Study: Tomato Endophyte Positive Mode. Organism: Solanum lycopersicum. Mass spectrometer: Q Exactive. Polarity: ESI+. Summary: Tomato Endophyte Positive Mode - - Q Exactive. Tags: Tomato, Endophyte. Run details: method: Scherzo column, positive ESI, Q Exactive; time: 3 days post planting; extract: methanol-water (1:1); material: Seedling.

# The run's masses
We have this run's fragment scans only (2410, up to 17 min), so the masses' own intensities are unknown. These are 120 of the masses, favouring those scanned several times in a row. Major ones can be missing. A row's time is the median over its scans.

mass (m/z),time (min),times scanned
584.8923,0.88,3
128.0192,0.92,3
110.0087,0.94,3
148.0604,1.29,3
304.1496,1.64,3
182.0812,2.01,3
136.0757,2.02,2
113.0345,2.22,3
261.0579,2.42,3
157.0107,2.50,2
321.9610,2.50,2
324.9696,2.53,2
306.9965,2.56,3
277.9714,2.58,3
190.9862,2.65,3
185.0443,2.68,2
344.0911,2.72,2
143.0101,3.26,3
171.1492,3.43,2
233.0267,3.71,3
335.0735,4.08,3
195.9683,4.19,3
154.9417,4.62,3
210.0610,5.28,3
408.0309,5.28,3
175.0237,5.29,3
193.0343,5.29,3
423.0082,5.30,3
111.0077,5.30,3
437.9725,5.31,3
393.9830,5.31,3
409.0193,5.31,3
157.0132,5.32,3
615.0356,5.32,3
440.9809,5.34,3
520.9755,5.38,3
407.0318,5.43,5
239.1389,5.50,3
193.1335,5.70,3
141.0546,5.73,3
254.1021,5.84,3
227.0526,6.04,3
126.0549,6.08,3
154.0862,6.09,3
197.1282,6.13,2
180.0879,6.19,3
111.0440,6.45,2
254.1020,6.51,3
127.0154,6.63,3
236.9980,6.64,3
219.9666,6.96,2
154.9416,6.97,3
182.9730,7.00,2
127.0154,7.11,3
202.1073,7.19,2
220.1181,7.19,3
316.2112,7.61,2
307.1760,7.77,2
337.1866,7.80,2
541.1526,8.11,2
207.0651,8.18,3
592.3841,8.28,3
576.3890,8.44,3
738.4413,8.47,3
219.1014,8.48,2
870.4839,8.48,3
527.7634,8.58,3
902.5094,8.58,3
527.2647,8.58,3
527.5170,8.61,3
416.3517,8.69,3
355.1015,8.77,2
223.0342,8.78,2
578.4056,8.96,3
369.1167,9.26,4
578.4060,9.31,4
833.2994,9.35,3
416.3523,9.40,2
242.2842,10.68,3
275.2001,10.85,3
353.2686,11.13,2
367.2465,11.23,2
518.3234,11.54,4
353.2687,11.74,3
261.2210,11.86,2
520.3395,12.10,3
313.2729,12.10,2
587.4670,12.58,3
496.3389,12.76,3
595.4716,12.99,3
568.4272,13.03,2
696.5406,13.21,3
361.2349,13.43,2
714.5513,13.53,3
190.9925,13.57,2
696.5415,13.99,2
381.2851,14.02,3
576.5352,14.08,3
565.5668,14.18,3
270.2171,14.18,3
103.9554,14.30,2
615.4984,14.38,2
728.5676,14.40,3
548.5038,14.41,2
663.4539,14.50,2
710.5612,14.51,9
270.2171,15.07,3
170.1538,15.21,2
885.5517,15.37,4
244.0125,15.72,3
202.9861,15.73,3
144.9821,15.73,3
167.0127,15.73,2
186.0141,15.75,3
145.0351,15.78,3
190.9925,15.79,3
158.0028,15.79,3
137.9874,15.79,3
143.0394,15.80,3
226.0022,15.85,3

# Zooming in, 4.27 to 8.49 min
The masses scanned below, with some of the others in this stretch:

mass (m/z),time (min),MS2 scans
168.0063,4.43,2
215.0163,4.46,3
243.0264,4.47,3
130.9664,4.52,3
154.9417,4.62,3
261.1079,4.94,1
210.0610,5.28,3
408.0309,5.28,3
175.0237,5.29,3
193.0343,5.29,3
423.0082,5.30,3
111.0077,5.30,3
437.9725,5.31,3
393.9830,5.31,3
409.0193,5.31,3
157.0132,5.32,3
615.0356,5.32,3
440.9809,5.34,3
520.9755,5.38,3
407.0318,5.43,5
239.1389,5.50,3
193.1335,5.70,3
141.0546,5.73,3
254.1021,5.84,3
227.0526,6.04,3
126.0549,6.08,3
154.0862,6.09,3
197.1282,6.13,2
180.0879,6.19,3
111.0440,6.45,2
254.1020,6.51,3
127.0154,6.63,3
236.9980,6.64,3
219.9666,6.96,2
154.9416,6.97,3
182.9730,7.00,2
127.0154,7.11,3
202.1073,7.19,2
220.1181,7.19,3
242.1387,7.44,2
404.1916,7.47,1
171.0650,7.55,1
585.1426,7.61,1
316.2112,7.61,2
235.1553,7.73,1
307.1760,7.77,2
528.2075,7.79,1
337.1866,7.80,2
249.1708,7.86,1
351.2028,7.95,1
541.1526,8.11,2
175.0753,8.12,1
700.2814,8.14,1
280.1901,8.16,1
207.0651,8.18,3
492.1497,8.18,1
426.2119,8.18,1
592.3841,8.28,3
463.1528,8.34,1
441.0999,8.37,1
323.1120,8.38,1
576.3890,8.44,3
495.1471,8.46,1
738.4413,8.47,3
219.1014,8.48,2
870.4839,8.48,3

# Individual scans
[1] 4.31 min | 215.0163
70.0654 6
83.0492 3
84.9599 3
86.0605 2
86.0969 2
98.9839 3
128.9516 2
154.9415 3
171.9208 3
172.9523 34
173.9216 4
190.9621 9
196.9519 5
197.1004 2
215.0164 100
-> Likely inorganic or metal-containing ion. Confidence 0.80.

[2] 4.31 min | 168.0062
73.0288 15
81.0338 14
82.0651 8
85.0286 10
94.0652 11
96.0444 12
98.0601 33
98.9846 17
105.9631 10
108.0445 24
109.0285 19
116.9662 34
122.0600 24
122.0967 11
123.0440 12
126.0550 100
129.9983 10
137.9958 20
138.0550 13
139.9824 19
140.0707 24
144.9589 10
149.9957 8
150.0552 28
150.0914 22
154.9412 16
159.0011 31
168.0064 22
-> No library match. No formula scored well. Precursor loses CH2O to 137.9958. Low-mass fragments fit 85.0286 C4H5O2+, 73.0288 C3H5O2+.

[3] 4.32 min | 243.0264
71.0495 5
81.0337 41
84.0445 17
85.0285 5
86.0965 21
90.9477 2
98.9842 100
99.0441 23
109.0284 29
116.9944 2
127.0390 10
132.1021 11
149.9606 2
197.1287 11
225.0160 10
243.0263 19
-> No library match. No formula scored well. Low-mass fragments fit 109.0284 C6H5O2+, 99.0441 C5H7O2+, 85.0285 C4H5O2+, 84.0445 C4H6NO+, 81.0337 C5H5O+. Commonly read as 84.0445 (glutamate or glutamine fragment), though other structures fit.

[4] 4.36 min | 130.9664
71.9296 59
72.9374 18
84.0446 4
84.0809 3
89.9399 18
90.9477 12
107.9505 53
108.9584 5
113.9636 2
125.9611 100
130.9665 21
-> Likely inorganic or metal-containing ion. Confidence 0.80.

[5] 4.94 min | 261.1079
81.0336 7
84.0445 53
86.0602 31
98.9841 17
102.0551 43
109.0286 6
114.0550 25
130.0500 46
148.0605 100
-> C10H17N2O6+; most likely C10H16N2O6 as [M+H]+. No structure assigned. Confidence 0.99. Class: Carboxylic acids and derivatives.
Ranked candidates for C10H16N2O6 [M+H]+: 2-[[(2S)-2-acetamidopropanoyl]amino]pentanedioic acid, CC(=O)NC(C)C(=O)NC(CCC(=O)O)C(=O)O (in silico) 0.20; other 0.80
Fragment ions: 81.0336 C5H5O+; 84.0445 C4H6NO+; 86.0602 C4H8NO+; 102.0551 C4H8NO2+; 109.0286 C6H5O2+; 114.0550 C5H8NO2+; 130.0500 C5H8NO3+; 148.0605 C5H10NO4+

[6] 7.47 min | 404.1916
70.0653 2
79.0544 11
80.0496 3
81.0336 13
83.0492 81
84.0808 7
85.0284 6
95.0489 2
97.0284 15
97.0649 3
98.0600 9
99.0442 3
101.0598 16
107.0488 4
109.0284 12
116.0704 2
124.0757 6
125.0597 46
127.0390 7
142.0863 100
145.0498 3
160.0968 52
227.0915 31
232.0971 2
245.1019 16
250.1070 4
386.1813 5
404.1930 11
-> Formula only (level 4): ion C18H30NO9+; adduct uncertain.
Fragment ions: 79.0544 C6H7+; 81.0336 C5H5O+; 83.0492 C5H7O+; 84.0808 C5H10N+; 85.0284 C4H5O2+; 97.0284 C5H5O2+; 98.0600 C5H8NO+; 101.0598 C5H9O2+; 109.0284 C6H5O2+; 124.0757 C7H10NO+; 125.0597 C7H9O2+; 127.0390 C6H7O3+; 142.0863 C7H12NO2+; 160.0968 C7H14NO3+; 227.0915 C11H15O5+; 245.1019 C11H17O6+; 386.1813 C18H28NO8+ (loss of H2O); 404.1930 C18H30NO9+ precursor

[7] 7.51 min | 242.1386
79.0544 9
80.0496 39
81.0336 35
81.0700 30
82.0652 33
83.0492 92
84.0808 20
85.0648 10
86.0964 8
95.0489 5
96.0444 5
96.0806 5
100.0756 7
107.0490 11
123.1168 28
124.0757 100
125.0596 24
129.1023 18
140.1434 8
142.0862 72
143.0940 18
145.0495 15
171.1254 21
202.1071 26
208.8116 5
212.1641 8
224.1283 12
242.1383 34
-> Composition C12H20NO4+; not identified further. Confidence 1.00. Class: Tropane alkaloids.
Fragment ions: 79.0544 C6H7+; 80.0496 C5H6N+; 81.0336 C5H5O+; 81.0700 C6H9+; 82.0652 C5H8N+; 83.0492 C5H7O+; 84.0808 C5H10N+; 85.0648 C5H9O+; 86.0964 C5H12N+; 95.0489 C6H7O+; 96.0444 C5H6NO+; 96.0806 C6H10N+; 100.0756 C5H10NO+; 107.0490 C7H7O+; 123.1168 C9H15+; 124.0757 C7H10NO+; 125.0596 C7H9O2+; 140.1434 C9H18N+; 142.0862 C7H12NO2+; 145.0495 C6H9O4+ (loss of C6H11N); 202.1071 C9H16NO4+ (loss of C3H4); 224.1283 C12H18NO3+ (loss of H2O); 242.1383 C12H20NO4+ precursor

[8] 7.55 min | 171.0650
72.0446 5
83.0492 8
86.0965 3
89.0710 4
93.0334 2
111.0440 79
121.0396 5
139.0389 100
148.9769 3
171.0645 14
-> C8H11O4+; most likely C8H10O4 as [M+H]+. No structure assigned. Confidence 0.92.
Fragment ions: 83.0492 C5H7O+ (loss of C3H4O3); 111.0440 C6H7O2+ (loss of C2H4O2); 139.0389 C7H7O3+ (loss of CH4O); 171.0645 C8H11O4+ precursor

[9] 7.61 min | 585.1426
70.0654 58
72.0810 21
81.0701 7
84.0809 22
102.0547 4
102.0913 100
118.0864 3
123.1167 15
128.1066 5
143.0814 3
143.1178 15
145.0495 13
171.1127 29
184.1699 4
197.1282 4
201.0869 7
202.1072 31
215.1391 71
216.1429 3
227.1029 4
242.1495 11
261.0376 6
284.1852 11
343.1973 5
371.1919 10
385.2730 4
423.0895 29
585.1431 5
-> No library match. No formula scored well. Precursor loses C6H10O5 to 423.0895. Low-mass fragments fit 123.1167 C9H15+, 102.0913 C5H12NO+, 84.0809 C5H10N+, 81.0701 C6H9+, 72.0810 C4H10N+, 70.0654 C4H8N+. Commonly read as 84.0809 (lysine or pipecolate immonium), 70.0654 (proline immonium), though other structures fit.

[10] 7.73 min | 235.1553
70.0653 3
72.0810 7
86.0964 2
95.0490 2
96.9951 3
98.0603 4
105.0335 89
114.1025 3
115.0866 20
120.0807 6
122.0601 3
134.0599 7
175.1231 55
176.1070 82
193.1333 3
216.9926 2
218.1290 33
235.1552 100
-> Composition C12H19N4O+; not identified further. Confidence 1.00. Class: Benzene and substituted derivatives.
Fragment ions: 72.0810 C4H10N+; 98.0603 C5H8NO+; 105.0335 C7H5O+; 115.0866 C5H11N2O+; 120.0807 C8H10N+; 134.0599 C8H8NO+; 175.1231 C11H15N2+ (loss of CH4N2O); 176.1070 C11H14NO+ (loss of CH5N3); 218.1290 C12H16N3O+ (loss of NH3); 235.1552 C12H19N4O+ precursor

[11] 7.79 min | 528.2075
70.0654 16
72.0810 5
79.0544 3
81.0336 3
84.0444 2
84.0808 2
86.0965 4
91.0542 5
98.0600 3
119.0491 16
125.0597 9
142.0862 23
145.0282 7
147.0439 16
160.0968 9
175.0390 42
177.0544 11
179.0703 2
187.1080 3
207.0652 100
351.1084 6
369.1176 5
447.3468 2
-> Composition C24H34NO12+; not identified further. Confidence 0.94.
Fragment ions: 70.0654 C4H8N+; 72.0810 C4H10N+; 91.0542 C7H7+; 119.0491 C8H7O+; 125.0597 C7H9O2+; 142.0862 C7H12NO2+; 145.0282 C9H5O2+; 147.0439 C9H7O2+; 160.0968 C7H14NO3+; 175.0390 C10H7O3+; 177.0544 C10H9O3+; 207.0652 C11H11O4+; 351.1084 C17H19O8+; 369.1176 C17H21O9+

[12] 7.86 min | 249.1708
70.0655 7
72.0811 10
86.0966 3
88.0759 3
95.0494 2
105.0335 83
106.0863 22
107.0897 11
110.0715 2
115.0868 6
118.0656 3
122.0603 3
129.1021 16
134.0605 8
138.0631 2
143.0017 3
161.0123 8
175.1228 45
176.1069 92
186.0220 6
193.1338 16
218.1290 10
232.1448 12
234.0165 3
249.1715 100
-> C13H21N4O+; most likely C13H20N4O as [M+H]+. No structure assigned. Confidence 0.92. Class: Benzene and substituted derivatives.
Fragment ions: 70.0655 C4H8N+; 72.0811 C4H10N+; 105.0335 C7H5O+; 115.0868 C5H11N2O+; 129.1021 C6H13N2O+; 134.0605 C8H8NO+; 175.1228 C11H15N2+ (loss of C2H6N2O); 176.1069 C11H14NO+ (loss of C2H7N3); 193.1338 C11H17N2O+ (loss of C2H4N2); 218.1290 C12H16N3O+ (loss of CH5N); 232.1448 C13H18N3O+ (loss of NH3); 249.1715 C13H21N4O+ precursor

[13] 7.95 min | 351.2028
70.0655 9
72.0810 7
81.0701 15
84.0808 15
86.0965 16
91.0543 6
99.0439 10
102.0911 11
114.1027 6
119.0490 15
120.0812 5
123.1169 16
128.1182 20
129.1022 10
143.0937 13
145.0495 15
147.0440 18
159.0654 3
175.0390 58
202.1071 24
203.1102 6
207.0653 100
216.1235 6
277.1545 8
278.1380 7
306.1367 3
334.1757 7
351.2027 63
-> C17H27N4O4+; most likely C17H26N4O4 as [M+H]+. No structure assigned. Confidence 0.81. Class: Cinnamic acids and derivatives.
Ranked candidates for C17H26N4O4 [M+H]+: COc1cc(C=CC(=O)NCCCCCN=C(N)N)cc(OC)c1O (in silico) 0.11; other 0.89
Fragment ions: 70.0655 C4H8N+; 72.0810 C4H10N+; 81.0701 C6H9+; 84.0808 C5H10N+; 86.0965 C5H12N+; 91.0543 C7H7+; 99.0439 C5H7O2+; 102.0911 C5H12NO+; 114.1027 C5H12N3+; 119.0490 C8H7O+; 120.0812 C8H10N+; 123.1169 C9H15+; 128.1182 C6H14N3+; 129.1022 C6H13N2O+; 143.0937 C5H11N4O+; 145.0495 C6H9O4+; 147.0440 C9H7O2+; 175.0390 C10H7O3+; 202.1071 C9H16NO4+; 207.0653 C11H11O4+; 216.1235 C10H18NO4+; 277.1545 C15H21N2O3+ (loss of C2H6N2O); 278.1380 C15H20NO4+ (loss of C2H7N3); 334.1757 C17H24N3O4+ (loss of NH3); 351.2027 C17H27N4O4+ precursor

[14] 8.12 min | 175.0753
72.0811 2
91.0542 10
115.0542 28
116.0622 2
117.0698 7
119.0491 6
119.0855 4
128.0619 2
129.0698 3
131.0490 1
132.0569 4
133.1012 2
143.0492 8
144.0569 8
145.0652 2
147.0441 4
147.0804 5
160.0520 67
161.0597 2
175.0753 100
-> Composition C11H11O2+; not identified further. Confidence 1.00.
Fragment ions: 91.0542 C7H7+ (loss of C4H4O2); 115.0542 C9H7+ (loss of C2H4O2); 117.0698 C9H9+ (loss of C2H2O2); 119.0491 C8H7O+ (loss of C3H4O); 119.0855 C9H11+ (loss of C2O2); 129.0698 C10H9+ (loss of CH2O2); 143.0492 C10H7O+ (loss of CH4O); 144.0569 C10H8O+•; 147.0441 C9H7O2+ (loss of C2H4); 147.0804 C10H11O+ (loss of CO); 160.0520 C10H8O2+•; 175.0753 C11H11O2+ precursor

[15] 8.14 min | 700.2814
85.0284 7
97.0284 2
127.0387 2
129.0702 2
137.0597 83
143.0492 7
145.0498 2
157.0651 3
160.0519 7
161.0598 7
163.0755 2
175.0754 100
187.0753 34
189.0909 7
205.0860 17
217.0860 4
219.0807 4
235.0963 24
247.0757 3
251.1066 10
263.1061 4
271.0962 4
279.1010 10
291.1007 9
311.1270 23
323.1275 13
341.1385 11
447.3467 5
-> Neutral formula C32H42O16 ([M+NH4]+); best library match Pinoresinol diglucoside, SMILES COc1cc(C2OCC3C(c4ccc(OC5OC(CO)C(O)C(O)C5O)c(OC)c4)OCC23)ccc1OC1OC(CO)C(O)C(O)C1O. Regioisomers cannot be ruled out by MS2. (Lignan glycosides).
Fragment ions: 85.0284 C4H5O2+; 137.0597 C8H9O2+; 143.0492 C10H7O+; 175.0754 C11H11O2+; 187.0753 C12H11O2+; 189.0909 C12H13O2+; 205.0860 C12H13O3+; 217.0860 C13H13O3+; 235.0963 C13H15O4+; 271.0962 C16H15O4+; 291.1007 C19H15O3+; 311.1270 C19H19O4+; 323.1275 C20H19O4+; 341.1385 C20H21O5+

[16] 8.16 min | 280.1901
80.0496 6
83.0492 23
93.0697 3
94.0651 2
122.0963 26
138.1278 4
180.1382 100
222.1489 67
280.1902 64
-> Composition C16H26NO3+; not identified further. Confidence 0.99.
Fragment ions: 80.0496 C5H6N+; 83.0492 C5H7O+; 122.0963 C8H12N+; 180.1382 C11H18NO+; 222.1489 C13H20NO2+ (loss of C3H6O); 280.1902 C16H26NO3+ precursor

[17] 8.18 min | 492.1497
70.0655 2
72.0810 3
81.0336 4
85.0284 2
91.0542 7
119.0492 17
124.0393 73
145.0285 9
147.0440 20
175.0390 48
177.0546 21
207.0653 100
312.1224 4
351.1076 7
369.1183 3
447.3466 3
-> C23H26NO11+; most likely C23H25NO11 as [M+H]+. No structure assigned. Confidence 0.97. Class: Cinnamic acids and derivatives.
Ranked candidates for C23H25NO11 [M+H]+: COc1cc(C=CC(=O)OCC2OC(OC(=O)c3cccnc3)C(O)C(O)C2O)cc(OC)c1O (in silico) 0.21; other 0.79
Fragment ions: 81.0336 C5H5O+; 91.0542 C7H7+; 119.0492 C8H7O+; 124.0393 C6H6NO2+; 145.0285 C9H5O2+; 147.0440 C9H7O2+; 175.0390 C10H7O3+; 177.0546 C10H9O3+; 207.0653 C11H11O4+; 351.1076 C17H19O8+

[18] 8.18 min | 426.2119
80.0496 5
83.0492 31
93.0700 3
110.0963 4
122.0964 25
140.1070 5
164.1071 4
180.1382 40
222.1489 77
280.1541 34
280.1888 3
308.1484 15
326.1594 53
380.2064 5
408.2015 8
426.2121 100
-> C21H32NO8+; most likely C21H31NO8 as [M+H]+. No structure assigned. Confidence 0.87.
Fragment ions: 80.0496 C5H6N+; 83.0492 C5H7O+; 110.0963 C7H12N+; 122.0964 C8H12N+; 140.1070 C8H14NO+; 164.1071 C10H14NO+; 180.1382 C11H18NO+; 222.1489 C13H20NO2+; 280.1541 C15H22NO4+; 308.1484 C16H22NO5+; 326.1594 C16H24NO6+; 380.2064 C20H30NO6+ (loss of CH2O2); 408.2015 C21H30NO7+ (loss of H2O); 426.2121 C21H32NO8+ precursor

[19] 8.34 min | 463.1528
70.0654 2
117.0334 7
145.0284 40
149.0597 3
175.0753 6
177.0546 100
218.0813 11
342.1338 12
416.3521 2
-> C22H27N2O7S+; most likely C22H26N2O7S as [M+H]+. No structure assigned. Confidence 0.93. Class: Carboxylic acids and derivatives.
Ranked candidates for C22H26N2O7S [M+H]+: COc1cc(C=CC(=O)NCC(SCC(N)C(=O)O)c2ccc(O)c(OC)c2)ccc1O (in silico) 0.14; other 0.86
Fragment ions: 117.0334 C8H5O+; 145.0284 C9H5O2+; 175.0753 C11H11O2+; 177.0546 C10H9O3+; 218.0813 C12H12NO3+; 342.1338 C19H20NO5+

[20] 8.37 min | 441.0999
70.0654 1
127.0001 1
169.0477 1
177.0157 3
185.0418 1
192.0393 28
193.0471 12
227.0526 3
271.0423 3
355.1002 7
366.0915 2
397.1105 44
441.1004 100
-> C17H22NaO12+; most likely C17H22O12 as [M+Na]+. No structure assigned. Confidence 0.99. Class: Organooxygen compounds.
Ranked candidates for C17H22O12 [M+Na]+: COc1cc(O)cc(OC)c1OC1OC(COC(=O)CC(=O)O)C(O)C(O)C1O (in silico) 0.13; COc1cc(OC2OC(COC(=O)CC(=O)O)C(O)C(O)C2O)cc(OC)c1O (in silico) 0.11; other 0.76
Fragment ions: 177.0157 C7H6NaO4+; 192.0393 C8H9NaO4+•; 193.0471 C8H10NaO4+; 227.0526 C8H12NaO6+; 271.0423 C9H12NaO8+; 355.1002 C14H20NaO9+ (loss of C3H2O3); 397.1105 C16H22NaO10+ (loss of CO2); 441.1004 C17H22NaO12+ precursor

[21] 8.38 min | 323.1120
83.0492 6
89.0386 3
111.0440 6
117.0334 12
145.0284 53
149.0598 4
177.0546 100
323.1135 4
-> Composition C16H19O7+; not identified further. Confidence 1.00. Class: Cinnamic acids and derivatives.
Fragment ions: 83.0492 C5H7O+; 111.0440 C6H7O2+; 117.0334 C8H5O+; 145.0284 C9H5O2+; 177.0546 C10H9O3+; 323.1135 C16H19O7+ precursor

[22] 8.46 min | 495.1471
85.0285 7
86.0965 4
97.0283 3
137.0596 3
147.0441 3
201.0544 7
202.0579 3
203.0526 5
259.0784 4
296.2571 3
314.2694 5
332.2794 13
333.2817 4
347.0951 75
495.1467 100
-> Composition C21H28NaO12+; not identified further. Confidence 0.98.
Fragment ions: 85.0285 C4H5O2+; 137.0596 C8H9O2+; 147.0441 C9H7O2+; 201.0544 C12H9O3+; 203.0526 C6H12NaO6+; 259.0784 C9H16NaO7+; 347.0951 C12H20NaO10+; 495.1467 C21H28NaO12+ precursor

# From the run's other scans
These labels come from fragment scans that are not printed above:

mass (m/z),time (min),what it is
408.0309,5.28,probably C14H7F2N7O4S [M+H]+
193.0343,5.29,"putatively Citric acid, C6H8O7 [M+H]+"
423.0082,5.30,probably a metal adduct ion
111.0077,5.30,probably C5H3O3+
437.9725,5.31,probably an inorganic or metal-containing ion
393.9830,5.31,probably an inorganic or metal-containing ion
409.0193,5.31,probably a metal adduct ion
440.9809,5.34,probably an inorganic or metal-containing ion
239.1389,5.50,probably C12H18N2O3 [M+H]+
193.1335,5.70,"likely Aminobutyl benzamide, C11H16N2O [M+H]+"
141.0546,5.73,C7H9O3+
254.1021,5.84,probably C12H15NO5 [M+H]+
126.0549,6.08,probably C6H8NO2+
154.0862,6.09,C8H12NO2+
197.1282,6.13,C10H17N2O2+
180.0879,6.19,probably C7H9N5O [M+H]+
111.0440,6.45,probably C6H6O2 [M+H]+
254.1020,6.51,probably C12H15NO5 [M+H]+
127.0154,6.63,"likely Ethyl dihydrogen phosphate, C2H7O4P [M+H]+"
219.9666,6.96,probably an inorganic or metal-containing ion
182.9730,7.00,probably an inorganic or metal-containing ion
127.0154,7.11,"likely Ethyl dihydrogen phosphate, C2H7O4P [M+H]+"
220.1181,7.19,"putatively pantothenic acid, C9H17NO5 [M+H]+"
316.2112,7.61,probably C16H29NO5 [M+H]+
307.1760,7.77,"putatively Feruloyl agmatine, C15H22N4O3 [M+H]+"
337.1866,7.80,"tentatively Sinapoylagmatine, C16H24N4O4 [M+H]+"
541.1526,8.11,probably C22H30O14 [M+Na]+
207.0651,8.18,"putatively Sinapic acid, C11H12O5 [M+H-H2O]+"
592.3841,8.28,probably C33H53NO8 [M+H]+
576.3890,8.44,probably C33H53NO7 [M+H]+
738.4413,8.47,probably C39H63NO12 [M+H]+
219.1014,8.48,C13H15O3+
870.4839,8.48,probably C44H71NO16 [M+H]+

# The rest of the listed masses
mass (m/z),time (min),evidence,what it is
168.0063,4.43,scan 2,unknown
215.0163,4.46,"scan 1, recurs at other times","probably an inorganic or metal-containing ion (perhaps background, or a peak's tail)"
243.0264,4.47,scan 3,unknown
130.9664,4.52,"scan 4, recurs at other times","probably an inorganic or metal-containing ion (perhaps background, or a peak's tail)"
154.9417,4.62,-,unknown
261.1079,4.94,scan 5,probably C10H16N2O6 [M+H]+
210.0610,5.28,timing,probably [M+NH4]+ of the molecule that gives 193.0343 (putatively Citric acid)
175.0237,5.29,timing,probably [M+H-H2O]+ of the molecule that gives 193.0343 (putatively Citric acid)
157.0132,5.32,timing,probably [M+H-2H2O]+ of the molecule that gives 193.0343 (putatively Citric acid)
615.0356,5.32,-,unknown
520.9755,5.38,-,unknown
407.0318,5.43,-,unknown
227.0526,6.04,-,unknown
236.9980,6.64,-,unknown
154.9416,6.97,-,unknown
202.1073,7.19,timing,probably [M+H-H2O]+ of the molecule that gives 220.1181 (putatively pantothenic acid)
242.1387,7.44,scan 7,C12H20NO4+
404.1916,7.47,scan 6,C18H30NO9+
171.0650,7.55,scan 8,probably C8H10O4 [M+H]+
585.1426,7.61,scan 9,unknown
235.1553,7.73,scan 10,C12H19N4O+
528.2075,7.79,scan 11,C24H34NO12+
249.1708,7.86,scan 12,probably C13H20N4O [M+H]+
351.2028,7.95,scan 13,probably C17H26N4O4 [M+H]+
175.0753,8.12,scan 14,C11H11O2+
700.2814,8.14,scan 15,"putatively Pinoresinol diglucoside or an isomer, C32H42O16 [M+NH4]+"
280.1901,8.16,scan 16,C16H26NO3+
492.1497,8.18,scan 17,probably C23H25NO11 [M+H]+
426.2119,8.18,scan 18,probably C21H31NO8 [M+H]+
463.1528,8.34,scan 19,probably C22H26N2O7S [M+H]+
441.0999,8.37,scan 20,probably C17H22O12 [M+Na]+
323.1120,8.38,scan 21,C16H19O7+
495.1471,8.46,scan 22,C21H28NaO12+

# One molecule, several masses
- At 5.29 min, 4 masses probably come from one molecule, putatively Citric acid (C6H8O7): 193.0343 [M+H]+, 210.0610 [M+NH4]+, 175.0237 [M+H-H2O]+ and 157.0132 [M+H-2H2O]+.
- At 7.19 min, 2 masses probably come from one molecule, putatively pantothenic acid (C9H17NO5): 220.1181 [M+H]+ and 202.1073 [M+H-H2O]+.